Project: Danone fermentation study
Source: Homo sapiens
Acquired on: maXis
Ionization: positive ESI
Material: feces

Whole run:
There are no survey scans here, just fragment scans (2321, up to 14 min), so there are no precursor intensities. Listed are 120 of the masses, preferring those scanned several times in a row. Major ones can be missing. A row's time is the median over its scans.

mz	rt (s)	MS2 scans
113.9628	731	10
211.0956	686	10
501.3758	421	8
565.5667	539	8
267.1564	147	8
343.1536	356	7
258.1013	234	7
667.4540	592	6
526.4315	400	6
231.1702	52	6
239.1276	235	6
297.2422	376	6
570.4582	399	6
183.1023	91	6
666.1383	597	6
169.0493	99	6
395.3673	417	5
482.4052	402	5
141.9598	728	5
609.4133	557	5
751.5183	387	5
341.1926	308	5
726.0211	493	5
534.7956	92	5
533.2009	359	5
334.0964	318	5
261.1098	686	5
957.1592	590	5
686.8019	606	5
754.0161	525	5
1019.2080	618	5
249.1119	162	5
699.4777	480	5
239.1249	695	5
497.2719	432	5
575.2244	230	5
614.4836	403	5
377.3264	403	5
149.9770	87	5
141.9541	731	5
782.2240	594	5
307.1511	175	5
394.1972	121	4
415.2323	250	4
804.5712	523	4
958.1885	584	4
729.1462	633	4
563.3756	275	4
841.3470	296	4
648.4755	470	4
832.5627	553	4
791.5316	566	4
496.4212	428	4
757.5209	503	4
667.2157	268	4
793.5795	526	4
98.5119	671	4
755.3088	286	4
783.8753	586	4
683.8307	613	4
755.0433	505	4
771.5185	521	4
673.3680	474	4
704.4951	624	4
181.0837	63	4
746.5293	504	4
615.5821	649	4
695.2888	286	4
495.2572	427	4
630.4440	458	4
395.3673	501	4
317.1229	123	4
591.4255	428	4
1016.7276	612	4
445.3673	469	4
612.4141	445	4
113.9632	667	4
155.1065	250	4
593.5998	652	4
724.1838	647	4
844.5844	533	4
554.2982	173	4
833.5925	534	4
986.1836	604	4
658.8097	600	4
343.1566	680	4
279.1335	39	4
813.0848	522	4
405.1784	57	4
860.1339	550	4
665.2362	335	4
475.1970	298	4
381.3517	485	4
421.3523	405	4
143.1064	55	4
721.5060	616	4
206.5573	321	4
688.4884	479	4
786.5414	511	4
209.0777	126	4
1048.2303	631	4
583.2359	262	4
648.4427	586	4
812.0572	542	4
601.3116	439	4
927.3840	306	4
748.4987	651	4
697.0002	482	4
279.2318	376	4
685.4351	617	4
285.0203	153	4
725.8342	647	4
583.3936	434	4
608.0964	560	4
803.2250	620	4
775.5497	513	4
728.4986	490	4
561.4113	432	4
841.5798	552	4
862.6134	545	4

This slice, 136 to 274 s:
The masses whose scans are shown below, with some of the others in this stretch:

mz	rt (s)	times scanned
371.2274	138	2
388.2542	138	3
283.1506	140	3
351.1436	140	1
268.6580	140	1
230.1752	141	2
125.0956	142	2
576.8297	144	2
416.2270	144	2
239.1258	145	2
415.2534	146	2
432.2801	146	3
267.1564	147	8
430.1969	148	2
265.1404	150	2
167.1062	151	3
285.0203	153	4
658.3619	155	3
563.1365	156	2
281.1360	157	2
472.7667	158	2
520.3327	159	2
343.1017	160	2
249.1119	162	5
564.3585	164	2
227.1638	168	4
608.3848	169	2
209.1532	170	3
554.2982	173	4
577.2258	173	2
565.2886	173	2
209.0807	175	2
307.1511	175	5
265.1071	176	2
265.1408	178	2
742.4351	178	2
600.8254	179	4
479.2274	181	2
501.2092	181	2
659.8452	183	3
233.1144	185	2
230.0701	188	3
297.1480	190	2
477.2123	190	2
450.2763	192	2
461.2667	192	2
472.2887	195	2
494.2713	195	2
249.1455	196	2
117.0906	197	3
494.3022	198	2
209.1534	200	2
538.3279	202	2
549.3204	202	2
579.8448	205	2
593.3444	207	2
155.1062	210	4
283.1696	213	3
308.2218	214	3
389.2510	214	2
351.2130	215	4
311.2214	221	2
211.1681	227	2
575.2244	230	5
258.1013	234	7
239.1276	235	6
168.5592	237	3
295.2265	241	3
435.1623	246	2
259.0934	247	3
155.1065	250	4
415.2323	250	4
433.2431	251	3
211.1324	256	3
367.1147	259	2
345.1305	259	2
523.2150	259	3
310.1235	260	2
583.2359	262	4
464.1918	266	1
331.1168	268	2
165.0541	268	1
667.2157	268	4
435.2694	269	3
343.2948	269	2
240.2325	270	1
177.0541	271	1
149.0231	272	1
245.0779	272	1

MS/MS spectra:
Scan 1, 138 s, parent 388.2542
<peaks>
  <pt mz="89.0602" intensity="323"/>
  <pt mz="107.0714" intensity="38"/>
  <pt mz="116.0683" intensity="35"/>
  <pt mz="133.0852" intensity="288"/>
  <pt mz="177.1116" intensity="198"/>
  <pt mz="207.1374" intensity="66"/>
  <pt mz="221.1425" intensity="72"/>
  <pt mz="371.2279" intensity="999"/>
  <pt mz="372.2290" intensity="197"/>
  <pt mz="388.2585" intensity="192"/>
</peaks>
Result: Likely Octaethylene glycol, OCCOCCOCCOCCOCCOCCOCCOCCO (C16H34O9, [M+NH4]+). Estimated probability 0.87.
Peak assignments:
  m/z 89.0602 C4H9O2+ (*CCOCCO)
  m/z 133.0852 C6H13O3+ (*CCOCCOCCO)
  m/z 177.1116 C8H17O4+ (*CCOCCOCCOCCO)
  m/z 207.1374 C13H19O2+
  m/z 371.2279 C16H35O9+ (NH3 lost)
Chance of each structure for C16H34O9 [M+NH4]+:
  Octaethylene glycol, OCCOCCOCCOCCOCCOCCOCCOCCO 87%
  something else 13%

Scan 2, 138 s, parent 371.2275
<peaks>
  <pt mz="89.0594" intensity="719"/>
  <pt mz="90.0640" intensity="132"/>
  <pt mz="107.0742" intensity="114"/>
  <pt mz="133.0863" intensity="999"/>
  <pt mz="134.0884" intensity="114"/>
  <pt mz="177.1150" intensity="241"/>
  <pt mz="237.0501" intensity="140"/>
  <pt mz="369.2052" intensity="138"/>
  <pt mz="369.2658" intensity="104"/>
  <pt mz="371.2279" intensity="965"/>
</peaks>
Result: Elutes with scan 1, and the two masses fit one molecule, C16H34O9, as [M+NH4]+ there and [M+H]+ here. The ion is then C16H35O9+.
Peak assignments:
  m/z 89.0594 C4H9O2+
  m/z 133.0863 C6H13O3+
  m/z 371.2279 C16H35O9+ (precursor)

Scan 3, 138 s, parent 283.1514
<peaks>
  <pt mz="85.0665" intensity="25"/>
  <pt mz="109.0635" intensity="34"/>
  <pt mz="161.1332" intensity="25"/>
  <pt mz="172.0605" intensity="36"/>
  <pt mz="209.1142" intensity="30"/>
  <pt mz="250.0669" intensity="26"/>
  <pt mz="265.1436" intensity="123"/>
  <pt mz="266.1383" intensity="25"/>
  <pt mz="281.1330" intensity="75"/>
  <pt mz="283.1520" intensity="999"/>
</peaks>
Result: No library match. Formula: undetermined.

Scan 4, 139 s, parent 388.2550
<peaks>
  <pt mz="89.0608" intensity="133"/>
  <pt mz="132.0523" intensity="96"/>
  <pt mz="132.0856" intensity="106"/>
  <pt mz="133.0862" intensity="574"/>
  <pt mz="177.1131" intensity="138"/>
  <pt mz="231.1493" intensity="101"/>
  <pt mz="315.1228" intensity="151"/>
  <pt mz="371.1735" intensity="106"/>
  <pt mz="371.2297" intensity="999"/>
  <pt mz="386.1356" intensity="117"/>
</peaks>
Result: Best ion formula, uncertain: C16H38NO9+. A better scan would help confirm this.

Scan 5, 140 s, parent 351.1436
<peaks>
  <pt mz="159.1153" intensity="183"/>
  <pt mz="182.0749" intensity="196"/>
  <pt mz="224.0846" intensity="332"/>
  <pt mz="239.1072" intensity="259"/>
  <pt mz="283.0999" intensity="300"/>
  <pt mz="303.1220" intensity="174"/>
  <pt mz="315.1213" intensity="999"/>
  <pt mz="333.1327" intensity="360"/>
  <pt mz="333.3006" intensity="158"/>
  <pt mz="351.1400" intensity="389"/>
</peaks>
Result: Best ion formula, uncertain: C18H23O7+.

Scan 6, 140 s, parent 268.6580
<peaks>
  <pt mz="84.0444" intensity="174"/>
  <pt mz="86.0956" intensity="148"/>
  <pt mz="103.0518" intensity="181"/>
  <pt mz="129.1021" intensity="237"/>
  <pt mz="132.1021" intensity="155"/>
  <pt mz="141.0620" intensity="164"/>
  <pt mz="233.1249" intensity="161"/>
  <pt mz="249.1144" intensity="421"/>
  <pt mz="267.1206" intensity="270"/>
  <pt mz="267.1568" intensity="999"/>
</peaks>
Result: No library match. Formula: undetermined.

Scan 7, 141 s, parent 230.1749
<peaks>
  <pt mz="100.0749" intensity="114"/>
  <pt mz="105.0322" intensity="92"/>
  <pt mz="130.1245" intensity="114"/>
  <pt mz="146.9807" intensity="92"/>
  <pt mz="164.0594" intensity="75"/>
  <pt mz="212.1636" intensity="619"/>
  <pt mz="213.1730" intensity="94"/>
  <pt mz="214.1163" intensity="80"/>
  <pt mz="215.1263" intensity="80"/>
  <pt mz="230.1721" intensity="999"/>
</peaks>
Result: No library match. Tentative formulas, best first: C12H24NO3+ 0.92. If right, neutral C12H23NO3, [M+H]+. If C12H24NO3+: assigned product ions: 212.1636 C12H22NO2+, 100.0749 C5H10NO+. Neutral losses: H2O to 212.1636.

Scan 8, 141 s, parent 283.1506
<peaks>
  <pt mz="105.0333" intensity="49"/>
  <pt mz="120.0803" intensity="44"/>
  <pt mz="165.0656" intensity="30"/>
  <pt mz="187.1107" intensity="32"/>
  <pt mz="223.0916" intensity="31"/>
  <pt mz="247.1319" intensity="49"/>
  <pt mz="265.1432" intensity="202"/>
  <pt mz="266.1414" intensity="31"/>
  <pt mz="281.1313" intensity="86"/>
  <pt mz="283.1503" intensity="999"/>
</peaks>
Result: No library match. Formula: undetermined. Fragments with one fitting formula: 120.0803 C8H10N+.

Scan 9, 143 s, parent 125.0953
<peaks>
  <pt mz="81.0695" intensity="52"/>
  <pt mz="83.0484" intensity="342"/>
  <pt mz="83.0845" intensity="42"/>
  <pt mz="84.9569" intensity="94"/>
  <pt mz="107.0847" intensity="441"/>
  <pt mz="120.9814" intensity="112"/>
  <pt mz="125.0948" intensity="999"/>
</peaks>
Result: Ion C8H13O+, likely [M+H]+ of C8H12O; structure open. Estimated probability 0.86.
Peak assignments:
  m/z 81.0695 C6H9+ (C2H4O lost)
  m/z 83.0484 C5H7O+ (C3H6 lost)
  m/z 83.0845 C6H11+ (C2H2O lost)
  m/z 107.0847 C8H11+ (H2O lost)
  m/z 125.0948 C8H13O+ (precursor)
Chance of each structure for C8H12O [M+H]+:
  3,6-dimethylcyclohex-3-en-1-one, CC1=CCC(C)C(=O)C1 12%
  6-Methyl-3,5-heptadien-2-one, CC(=O)C=CC=C(C)C 12%
  4,6-dimethylcyclohex-3-en-1-one, CC1=CCC(=O)C(C)C1 5%
  3,5,5-trimethyl-2-cyclopenten-1-one, CC1=CC(=O)C(C)(C)C1 3%
  something else 68%

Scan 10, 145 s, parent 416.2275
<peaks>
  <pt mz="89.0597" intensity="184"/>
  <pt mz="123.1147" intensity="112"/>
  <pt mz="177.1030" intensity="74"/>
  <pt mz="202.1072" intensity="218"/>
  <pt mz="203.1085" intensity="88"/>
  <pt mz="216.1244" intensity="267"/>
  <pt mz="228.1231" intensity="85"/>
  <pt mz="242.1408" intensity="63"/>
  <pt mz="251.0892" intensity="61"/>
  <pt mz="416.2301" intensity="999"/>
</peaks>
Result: The ion is C20H34NO8+. A better scan would help confirm this.

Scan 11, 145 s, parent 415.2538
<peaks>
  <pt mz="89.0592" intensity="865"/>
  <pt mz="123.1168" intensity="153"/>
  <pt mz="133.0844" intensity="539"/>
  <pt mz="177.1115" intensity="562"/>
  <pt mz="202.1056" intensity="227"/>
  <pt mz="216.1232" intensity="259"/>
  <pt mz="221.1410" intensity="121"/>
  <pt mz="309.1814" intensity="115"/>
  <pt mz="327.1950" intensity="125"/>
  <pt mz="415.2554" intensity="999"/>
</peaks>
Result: Likely Nonaethylene glycol, OCCOCCOCCOCCOCCOCCOCCOCCOCCO (C18H38O10, [M+H]+). Estimated probability 0.83. Class: Organooxygen compounds.
Peak assignments:
  m/z 89.0592 C4H9O2+ (*CCOCCO)
  m/z 123.1168 C9H15+
  m/z 177.1115 C8H17O4+ (*CCOCCOCCOCCO)
  m/z 415.2554 C18H39O10+ (precursor)
Chance of each structure for C18H38O10 [M+H]+:
  Nonaethylene glycol, OCCOCCOCCOCCOCCOCCOCCOCCOCCO 83%
  OCCOCCOCCOCC(COCCO)COCCOCCOCCO 5%
  OCCOCCOCCOCCOCCOCC(O)CCC(CO)(CO)CO 3%
  something else 9%

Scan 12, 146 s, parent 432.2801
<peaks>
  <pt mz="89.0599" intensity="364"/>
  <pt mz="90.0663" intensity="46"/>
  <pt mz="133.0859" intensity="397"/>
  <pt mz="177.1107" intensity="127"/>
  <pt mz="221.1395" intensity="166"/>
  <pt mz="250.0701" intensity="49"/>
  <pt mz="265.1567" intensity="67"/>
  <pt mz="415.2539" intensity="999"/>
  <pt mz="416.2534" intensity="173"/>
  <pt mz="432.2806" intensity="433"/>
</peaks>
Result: Appears at about the same time as scan 11, and together they fit one molecule, C18H38O10, as [M+H]+ there and [M+NH4]+ here. [M+NH4]+ of C18H38O10; best candidate, uncertain: Nonaethylene glycol, OCCOCCOCCOCCOCCOCCOCCOCCOCCO. Another ion of the same compound would help confirm this. Estimated probability 0.56.
Peak assignments:
  m/z 89.0599 C4H9O2+
  m/z 133.0859 C6H13O3+
  m/z 221.1395 C13H19NO2+•
  m/z 415.2539 C18H39O10+ (NH3 lost)
  m/z 432.2806 C18H42NO10+ (precursor)

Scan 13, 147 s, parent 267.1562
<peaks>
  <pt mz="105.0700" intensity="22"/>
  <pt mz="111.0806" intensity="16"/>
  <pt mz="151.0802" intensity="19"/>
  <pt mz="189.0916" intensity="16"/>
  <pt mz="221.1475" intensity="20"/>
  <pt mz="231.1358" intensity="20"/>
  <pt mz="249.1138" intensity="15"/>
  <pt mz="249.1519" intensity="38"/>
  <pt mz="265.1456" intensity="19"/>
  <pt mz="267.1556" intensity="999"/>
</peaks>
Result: Best ion formula, uncertain: C13H24NaO4+. A better scan would help confirm this.

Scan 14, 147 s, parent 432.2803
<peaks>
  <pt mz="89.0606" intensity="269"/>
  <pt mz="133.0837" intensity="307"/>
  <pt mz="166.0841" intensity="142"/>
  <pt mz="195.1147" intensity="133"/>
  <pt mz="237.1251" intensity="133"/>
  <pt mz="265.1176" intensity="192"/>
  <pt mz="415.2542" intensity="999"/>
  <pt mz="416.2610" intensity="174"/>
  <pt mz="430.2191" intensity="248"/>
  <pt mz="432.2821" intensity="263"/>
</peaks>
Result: Appears at about the same time as scan 11, and the two masses fit one molecule, C18H38O10, as [M+H]+ there and [M+NH4]+ here. The ion is then C18H42NO10+.

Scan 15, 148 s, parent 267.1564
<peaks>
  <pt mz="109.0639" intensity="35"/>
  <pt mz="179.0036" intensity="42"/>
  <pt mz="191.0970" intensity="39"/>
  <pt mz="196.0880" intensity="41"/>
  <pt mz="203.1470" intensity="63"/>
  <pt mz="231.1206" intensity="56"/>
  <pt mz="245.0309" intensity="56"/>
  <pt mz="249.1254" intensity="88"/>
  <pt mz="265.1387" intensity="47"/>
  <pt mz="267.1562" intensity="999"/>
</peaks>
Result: The ion is C13H24NaO4+. A better scan would help confirm this.

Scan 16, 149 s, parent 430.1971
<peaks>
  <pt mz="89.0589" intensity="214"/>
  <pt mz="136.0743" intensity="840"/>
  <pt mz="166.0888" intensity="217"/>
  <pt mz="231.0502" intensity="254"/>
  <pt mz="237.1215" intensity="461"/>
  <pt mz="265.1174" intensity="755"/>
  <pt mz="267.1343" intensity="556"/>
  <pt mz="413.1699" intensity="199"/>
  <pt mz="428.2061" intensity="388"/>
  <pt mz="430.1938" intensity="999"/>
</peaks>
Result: Best ion formula, uncertain: C22H28N3O6+. Estimated probability 0.80.
Peak assignments:
  m/z 265.1174 C13H17N2O4+
  m/z 267.1343 C13H19N2O4+
  m/z 413.1699 C22H25N2O6+ (NH3 lost)
  m/z 430.1938 C22H28N3O6+ (precursor)

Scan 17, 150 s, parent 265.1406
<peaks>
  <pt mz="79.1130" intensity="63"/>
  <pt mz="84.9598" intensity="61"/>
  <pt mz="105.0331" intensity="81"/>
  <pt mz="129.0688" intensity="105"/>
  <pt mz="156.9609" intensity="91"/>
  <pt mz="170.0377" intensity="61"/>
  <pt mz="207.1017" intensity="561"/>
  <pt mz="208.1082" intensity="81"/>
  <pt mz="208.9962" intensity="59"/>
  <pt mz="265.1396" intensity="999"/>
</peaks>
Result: Best ion formula, uncertain: C13H22NaO4+.

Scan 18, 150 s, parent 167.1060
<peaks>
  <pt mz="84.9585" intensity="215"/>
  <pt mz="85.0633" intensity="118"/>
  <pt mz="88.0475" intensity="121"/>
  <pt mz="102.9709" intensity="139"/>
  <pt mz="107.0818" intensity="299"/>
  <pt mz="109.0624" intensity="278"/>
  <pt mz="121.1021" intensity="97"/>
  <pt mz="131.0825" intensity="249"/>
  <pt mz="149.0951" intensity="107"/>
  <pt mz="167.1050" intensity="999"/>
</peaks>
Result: Ion C10H15O2+, likely [M+H]+ of C10H14O2; structure open.

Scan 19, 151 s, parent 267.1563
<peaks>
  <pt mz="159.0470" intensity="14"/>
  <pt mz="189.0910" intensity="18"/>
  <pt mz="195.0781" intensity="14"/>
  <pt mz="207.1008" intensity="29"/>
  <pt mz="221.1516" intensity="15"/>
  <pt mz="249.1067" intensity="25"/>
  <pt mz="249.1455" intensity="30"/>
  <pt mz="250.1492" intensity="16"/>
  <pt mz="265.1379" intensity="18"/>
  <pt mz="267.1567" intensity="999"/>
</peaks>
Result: The ion is C13H24NaO4+. A better scan would help confirm this.

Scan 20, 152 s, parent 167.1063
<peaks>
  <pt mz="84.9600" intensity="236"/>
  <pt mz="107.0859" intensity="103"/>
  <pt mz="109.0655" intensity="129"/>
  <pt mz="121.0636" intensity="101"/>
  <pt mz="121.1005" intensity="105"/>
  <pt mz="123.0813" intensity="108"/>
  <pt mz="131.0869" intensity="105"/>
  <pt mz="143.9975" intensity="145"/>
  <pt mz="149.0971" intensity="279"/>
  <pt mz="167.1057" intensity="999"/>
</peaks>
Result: Ion C10H15O2+, likely [M+H]+ of C10H14O2; structure open.

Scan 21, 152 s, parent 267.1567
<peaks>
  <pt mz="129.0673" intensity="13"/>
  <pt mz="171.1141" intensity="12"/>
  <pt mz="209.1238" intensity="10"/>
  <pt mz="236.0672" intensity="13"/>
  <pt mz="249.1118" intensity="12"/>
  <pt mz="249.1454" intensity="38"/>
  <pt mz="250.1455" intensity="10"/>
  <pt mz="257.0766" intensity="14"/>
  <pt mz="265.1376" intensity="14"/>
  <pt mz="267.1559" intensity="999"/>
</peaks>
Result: Best ion formula, uncertain: C13H24NaO4+.

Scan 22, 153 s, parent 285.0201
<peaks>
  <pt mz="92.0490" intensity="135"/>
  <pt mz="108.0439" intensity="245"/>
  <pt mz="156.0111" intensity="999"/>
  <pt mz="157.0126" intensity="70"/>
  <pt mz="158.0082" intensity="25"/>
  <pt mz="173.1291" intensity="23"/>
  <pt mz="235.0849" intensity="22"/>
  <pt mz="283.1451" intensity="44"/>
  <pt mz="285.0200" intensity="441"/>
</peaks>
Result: Likely Sulfachloropyridazine, Nc1ccc(S(=O)(=O)Nc2ccc(Cl)nn2)cc1 (C10H9ClN4O2S, [M+H]+). Estimated probability 0.90. Class: Benzene and substituted derivatives.
Peak assignments:
  m/z 92.0490 C6H6N+ (*c1ccc(N)cc1)
  m/z 108.0439 C6H6NO+
  m/z 156.0111 C6H6NO2S+ (*S(=O)(=O)c1ccc(N)cc1)
  m/z 285.0200 C10H10ClN4O2S+ (precursor)
Chance of each structure for C10H9ClN4O2S [M+H]+:
  Sulfachloropyridazine, Nc1ccc(S(=O)(=O)Nc2ccc(Cl)nn2)cc1 90%
  Sulfaclozine, Nc1ccc(S(=O)(=O)Nc2cncc(Cl)n2)cc1 4%
  something else 6%

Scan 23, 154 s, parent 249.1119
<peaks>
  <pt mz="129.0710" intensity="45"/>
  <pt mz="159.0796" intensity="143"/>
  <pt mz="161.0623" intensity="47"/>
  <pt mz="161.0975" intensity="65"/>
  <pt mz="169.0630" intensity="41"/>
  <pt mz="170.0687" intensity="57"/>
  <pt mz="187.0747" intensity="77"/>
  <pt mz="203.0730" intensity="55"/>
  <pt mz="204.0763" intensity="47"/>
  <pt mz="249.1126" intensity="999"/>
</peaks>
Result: The ion is C14H17O4+.

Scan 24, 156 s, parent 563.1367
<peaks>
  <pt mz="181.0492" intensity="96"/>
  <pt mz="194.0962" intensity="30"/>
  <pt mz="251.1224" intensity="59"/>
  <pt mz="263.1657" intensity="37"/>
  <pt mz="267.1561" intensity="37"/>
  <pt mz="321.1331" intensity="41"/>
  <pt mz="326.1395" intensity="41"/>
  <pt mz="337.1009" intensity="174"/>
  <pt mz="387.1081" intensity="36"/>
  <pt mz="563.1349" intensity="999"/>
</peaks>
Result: Best ion formula, uncertain: C24H28NaO14+. A better scan would help confirm this.

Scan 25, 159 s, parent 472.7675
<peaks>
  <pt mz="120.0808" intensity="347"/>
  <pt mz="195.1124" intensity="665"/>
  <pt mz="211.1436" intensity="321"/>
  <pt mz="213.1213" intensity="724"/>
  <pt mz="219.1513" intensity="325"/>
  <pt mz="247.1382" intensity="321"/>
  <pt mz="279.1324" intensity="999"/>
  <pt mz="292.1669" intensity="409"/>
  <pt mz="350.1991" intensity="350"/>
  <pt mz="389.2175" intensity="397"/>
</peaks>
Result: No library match. Formula: undetermined. Fragments with one fitting formula: 120.0808 C8H10N+.

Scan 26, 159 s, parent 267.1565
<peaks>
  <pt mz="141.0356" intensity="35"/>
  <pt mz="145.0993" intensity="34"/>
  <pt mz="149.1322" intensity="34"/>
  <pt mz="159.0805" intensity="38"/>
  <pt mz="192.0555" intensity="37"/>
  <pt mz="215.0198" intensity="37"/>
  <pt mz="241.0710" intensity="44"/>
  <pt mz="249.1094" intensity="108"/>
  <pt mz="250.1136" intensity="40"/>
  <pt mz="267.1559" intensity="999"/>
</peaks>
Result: Best ion formula, uncertain: C13H24NaO4+. A better scan would help confirm this.

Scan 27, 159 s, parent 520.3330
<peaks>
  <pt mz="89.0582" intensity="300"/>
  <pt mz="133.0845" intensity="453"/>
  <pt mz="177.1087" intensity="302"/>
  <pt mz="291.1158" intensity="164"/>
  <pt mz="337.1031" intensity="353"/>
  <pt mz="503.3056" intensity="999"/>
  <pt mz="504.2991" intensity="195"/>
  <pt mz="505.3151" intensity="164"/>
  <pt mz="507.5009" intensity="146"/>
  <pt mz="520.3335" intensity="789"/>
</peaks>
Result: Best ion formula, uncertain: C22H50NO12+. A better scan would help confirm this.

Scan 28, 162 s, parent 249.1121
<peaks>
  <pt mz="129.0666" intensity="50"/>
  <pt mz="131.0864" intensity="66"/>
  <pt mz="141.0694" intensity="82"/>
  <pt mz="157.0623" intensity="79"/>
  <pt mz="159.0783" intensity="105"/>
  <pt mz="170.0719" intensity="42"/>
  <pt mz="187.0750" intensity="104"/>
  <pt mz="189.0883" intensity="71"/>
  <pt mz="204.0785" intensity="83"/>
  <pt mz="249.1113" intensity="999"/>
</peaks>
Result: The ion is C14H17O4+.

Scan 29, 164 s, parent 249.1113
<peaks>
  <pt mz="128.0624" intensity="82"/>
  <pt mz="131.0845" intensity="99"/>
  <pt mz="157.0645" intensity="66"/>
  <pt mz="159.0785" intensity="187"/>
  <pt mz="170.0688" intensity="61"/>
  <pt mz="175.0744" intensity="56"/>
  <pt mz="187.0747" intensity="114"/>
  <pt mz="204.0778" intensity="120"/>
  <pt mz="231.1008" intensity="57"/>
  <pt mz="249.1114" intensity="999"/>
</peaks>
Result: Best ion formula, uncertain: C14H17O4+.

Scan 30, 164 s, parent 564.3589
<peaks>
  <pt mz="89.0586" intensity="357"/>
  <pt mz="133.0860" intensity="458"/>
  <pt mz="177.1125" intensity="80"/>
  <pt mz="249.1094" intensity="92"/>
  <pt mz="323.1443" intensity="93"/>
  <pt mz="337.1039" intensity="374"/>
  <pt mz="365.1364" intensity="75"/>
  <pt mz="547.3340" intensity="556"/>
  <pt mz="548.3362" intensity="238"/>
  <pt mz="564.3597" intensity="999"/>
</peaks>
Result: Likely dodecaethylene glycol, OCCOCCOCCOCCOCCOCCOCCOCCOCCOCCOCCOCCO (C24H50O13, [M+NH4]+). Estimated probability 0.71.
Peak assignments:
  m/z 89.0586 C4H9O2+ (*CCOCCO)
  m/z 133.0860 C6H13O3+ (*CCOCCOCCO)
  m/z 177.1125 C8H17O4+ (*CCOCCOCCOCCO)
  m/z 547.3340 C24H51O13+ (NH3 lost)
  m/z 564.3597 C24H54NO13+ (precursor)
Chance of each structure for C24H50O13 [M+NH4]+:
  dodecaethylene glycol, OCCOCCOCCOCCOCCOCCOCCOCCOCCOCCOCCOCCO 71%
  something else 29%

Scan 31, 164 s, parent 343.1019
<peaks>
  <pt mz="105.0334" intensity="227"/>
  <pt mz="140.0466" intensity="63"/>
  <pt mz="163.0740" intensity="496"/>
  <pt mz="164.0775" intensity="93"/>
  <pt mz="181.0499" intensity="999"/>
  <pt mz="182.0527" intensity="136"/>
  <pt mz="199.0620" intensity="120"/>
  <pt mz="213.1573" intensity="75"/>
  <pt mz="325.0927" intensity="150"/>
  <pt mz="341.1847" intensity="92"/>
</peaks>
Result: Best ion formula, uncertain: C15H19O9+. A better scan would help confirm this. Estimated probability 0.81.
Peak assignments:
  m/z 105.0334 C7H5O+
  m/z 181.0499 C9H9O4+
  m/z 325.0927 C15H17O8+ (H2O lost)

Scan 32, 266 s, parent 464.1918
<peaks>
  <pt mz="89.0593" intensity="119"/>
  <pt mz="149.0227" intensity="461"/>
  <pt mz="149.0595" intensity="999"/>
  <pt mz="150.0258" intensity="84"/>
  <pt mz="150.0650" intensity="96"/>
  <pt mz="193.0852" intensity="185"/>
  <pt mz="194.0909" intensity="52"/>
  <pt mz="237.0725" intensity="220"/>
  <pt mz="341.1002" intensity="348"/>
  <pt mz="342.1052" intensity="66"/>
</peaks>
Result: Ion C23H30NO9+, likely [M+NH4]+ of C23H26O9; structure open. A better scan would help confirm this. Estimated probability 0.86.
Peak assignments:
  m/z 89.0593 C4H9O2+
  m/z 149.0227 C8H5O3+
  m/z 149.0595 C9H9O2+
  m/z 193.0852 C11H13O3+

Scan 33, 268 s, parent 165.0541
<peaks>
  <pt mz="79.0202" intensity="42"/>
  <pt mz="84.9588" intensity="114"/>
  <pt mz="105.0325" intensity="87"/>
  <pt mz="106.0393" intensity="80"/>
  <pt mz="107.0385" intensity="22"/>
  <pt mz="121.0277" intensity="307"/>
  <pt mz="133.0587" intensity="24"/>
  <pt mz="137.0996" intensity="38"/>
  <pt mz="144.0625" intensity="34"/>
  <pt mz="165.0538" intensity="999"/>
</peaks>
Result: The ion is C9H9O3+. A better scan would help confirm this. Estimated probability 0.97.
Peak assignments:
  m/z 105.0325 C7H5O+ (C2H4O2 lost)
  m/z 121.0277 C7H5O2+ (C2H4O lost)
  m/z 165.0538 C9H9O3+ (precursor)

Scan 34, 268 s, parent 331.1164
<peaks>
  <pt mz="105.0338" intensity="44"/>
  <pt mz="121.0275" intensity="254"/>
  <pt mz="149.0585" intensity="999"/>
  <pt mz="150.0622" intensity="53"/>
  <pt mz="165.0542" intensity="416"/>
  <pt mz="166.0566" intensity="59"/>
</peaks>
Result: Best ion formula, uncertain: C18H19O6+. A better scan would help confirm this.

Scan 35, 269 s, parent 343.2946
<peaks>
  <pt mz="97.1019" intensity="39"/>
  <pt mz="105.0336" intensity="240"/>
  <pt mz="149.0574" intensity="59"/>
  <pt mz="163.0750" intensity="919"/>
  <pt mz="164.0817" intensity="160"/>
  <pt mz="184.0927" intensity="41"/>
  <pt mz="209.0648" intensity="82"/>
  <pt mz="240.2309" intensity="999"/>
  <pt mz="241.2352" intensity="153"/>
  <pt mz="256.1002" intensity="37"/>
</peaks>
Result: Best ion formula, uncertain: C19H39N2O3+. A better scan would help confirm this. Estimated probability 0.87.
Peak assignments:
  m/z 105.0336 C7H5O+
  m/z 163.0750 C10H11O2+
  m/z 240.2309 C15H30NO+

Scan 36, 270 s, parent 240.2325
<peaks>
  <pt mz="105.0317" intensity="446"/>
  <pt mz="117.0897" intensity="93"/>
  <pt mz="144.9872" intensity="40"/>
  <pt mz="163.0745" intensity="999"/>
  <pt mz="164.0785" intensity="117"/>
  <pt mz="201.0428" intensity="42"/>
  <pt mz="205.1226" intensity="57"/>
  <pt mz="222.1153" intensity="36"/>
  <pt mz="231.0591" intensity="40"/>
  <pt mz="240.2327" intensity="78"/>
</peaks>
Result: Best ion formula, uncertain: C15H30NO+. May be an in-source fragment. Much of the strong signal is not assigned to this ion.

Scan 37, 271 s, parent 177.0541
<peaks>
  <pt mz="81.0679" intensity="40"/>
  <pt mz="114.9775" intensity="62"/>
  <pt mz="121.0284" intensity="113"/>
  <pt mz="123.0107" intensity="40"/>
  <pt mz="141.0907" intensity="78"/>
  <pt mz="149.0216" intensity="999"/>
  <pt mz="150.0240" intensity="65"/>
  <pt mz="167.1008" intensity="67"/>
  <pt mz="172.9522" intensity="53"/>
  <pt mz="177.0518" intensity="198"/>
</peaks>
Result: The ion is C10H9O3+. A better scan would help confirm this. Much of the strong signal is not assigned to this ion.

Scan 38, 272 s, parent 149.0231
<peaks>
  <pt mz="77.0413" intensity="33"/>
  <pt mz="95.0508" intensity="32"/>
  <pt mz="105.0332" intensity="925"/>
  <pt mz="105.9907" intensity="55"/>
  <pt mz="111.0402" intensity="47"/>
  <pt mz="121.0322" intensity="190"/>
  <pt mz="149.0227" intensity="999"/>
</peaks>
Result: The ion is C8H5O3+. A better scan would help confirm this. Estimated probability 0.97.
Peak assignments:
  m/z 105.0332 C7H5O+ (CO2 lost)
  m/z 149.0227 C8H5O3+ (precursor)

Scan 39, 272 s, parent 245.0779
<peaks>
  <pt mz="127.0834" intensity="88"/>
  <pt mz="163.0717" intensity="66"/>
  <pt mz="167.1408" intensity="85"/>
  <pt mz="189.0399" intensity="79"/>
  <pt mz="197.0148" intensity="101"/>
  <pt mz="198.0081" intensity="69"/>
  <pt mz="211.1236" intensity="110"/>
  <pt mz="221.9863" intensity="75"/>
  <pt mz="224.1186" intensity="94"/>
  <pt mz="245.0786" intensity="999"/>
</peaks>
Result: Best ion formula, uncertain: C12H14NaO4+. A better scan would help confirm this.

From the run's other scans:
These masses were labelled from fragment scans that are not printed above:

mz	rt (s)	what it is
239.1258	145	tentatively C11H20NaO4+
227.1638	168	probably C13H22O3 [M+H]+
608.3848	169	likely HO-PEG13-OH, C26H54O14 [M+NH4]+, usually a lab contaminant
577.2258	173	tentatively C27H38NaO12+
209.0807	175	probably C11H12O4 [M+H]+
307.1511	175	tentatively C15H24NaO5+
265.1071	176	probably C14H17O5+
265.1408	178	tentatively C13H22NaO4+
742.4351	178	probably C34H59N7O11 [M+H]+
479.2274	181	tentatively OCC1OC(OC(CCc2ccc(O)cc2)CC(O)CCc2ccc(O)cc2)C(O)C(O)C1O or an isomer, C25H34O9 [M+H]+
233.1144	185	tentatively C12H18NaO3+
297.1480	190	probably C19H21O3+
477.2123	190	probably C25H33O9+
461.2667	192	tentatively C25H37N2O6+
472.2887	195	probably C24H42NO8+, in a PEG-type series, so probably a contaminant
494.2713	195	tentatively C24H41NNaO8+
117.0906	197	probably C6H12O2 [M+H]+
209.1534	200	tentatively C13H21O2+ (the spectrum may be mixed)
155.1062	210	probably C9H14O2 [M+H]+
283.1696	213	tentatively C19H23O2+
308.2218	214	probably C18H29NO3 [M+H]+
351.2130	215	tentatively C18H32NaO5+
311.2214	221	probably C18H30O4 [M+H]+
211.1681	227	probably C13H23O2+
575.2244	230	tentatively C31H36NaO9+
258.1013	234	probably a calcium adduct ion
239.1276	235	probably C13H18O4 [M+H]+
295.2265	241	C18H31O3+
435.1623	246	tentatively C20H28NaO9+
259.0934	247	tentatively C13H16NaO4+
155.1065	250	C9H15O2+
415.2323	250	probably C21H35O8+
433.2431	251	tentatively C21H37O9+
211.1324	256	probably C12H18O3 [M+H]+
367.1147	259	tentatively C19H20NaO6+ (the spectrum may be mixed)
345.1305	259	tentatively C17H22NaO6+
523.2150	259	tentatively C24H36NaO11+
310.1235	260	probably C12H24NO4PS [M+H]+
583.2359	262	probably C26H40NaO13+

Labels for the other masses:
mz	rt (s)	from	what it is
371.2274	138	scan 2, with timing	probably [M+H]+ of the molecule that gives 388.2542 (likely Octaethylene glycol), usually a lab contaminant
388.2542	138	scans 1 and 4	likely Octaethylene glycol, C16H34O9 [M+NH4]+, usually a lab contaminant
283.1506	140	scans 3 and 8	no label
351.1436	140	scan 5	tentatively C18H23O7+
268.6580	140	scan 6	no label
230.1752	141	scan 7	no label
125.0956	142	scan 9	probably C8H12O [M+H]+
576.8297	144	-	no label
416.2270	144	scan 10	probably C20H34NO8+
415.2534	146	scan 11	likely Nonaethylene glycol, C18H38O10 [M+H]+, usually a lab contaminant
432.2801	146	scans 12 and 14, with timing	probably [M+NH4]+ of the molecule that gives 415.2534 (likely Nonaethylene glycol), usually a lab contaminant
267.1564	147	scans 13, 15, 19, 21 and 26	tentatively C13H24NaO4+
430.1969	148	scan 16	tentatively C22H28N3O6+
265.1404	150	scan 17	tentatively C13H22NaO4+
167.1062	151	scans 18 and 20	probably C10H14O2 [M+H]+
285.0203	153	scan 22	likely Sulfachloropyridazine, C10H9ClN4O2S [M+H]+, often an added standard
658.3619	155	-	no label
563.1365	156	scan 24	tentatively C24H28NaO14+
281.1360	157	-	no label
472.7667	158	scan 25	no label
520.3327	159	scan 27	tentatively C22H50NO12+
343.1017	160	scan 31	tentatively C15H19O9+
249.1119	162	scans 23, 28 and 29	probably C14H17O4+
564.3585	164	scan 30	likely dodecaethylene glycol, C24H50O13 [M+NH4]+, usually a lab contaminant
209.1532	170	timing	probably [M+H-H2O]+ of the molecule that gives 227.1638 (C13H22O3)
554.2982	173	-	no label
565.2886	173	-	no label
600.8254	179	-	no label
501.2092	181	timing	probably [M+Na]+ of the molecule that gives 479.2274 (C25H34O9)
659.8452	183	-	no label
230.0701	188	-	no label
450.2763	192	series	likely a PEG-type polymer or detergent, in a series with steps of C2H4O
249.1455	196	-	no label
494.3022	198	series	likely a PEG-type polymer or detergent, in a series with steps of C2H4O
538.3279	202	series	likely a PEG-type polymer or detergent, in a series with steps of C2H4O
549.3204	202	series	likely a PEG-type polymer or detergent, in a series with steps of C2H4O
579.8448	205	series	likely a PEG-type polymer or detergent, in a series with steps of C2H4O
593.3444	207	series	likely a PEG-type polymer or detergent, in a series with steps of C2H4O
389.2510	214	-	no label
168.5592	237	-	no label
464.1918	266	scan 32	probably C23H26O9 [M+NH4]+
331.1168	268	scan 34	tentatively C18H19O6+
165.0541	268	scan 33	probably C9H9O3+
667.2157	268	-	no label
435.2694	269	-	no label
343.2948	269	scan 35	tentatively C19H39N2O3+
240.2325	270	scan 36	tentatively C15H30NO+ (the spectrum may be mixed)
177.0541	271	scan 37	probably C10H9O3+ (the spectrum may be mixed)
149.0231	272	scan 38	probably C8H5O3+
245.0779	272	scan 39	tentatively C12H14NaO4+

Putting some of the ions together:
- At 138 s, 2 masses probably come from one molecule, likely Octaethylene glycol (C16H34O9), usually a lab contaminant: 388.2542 [M+NH4]+ and 371.2274 [M+H]+.
- At 146 s, 2 masses probably come from one molecule, likely Nonaethylene glycol (C18H38O10), usually a lab contaminant: 415.2534 [M+H]+ and 432.2801 [M+NH4]+.
- At 168 s, 2 masses probably come from one molecule, C13H22O3: 227.1638 [M+H]+ and 209.1532 [M+H-H2O]+.
- At 181 s, 2 masses probably come from one molecule, tentatively OCC1OC(OC(CCc2ccc(O)cc2)CC(O)CCc2ccc(O)cc2)C(O)C(O)C1O or an isomer (C25H34O9): 479.2274 [M+H]+ and 501.2092 [M+Na]+.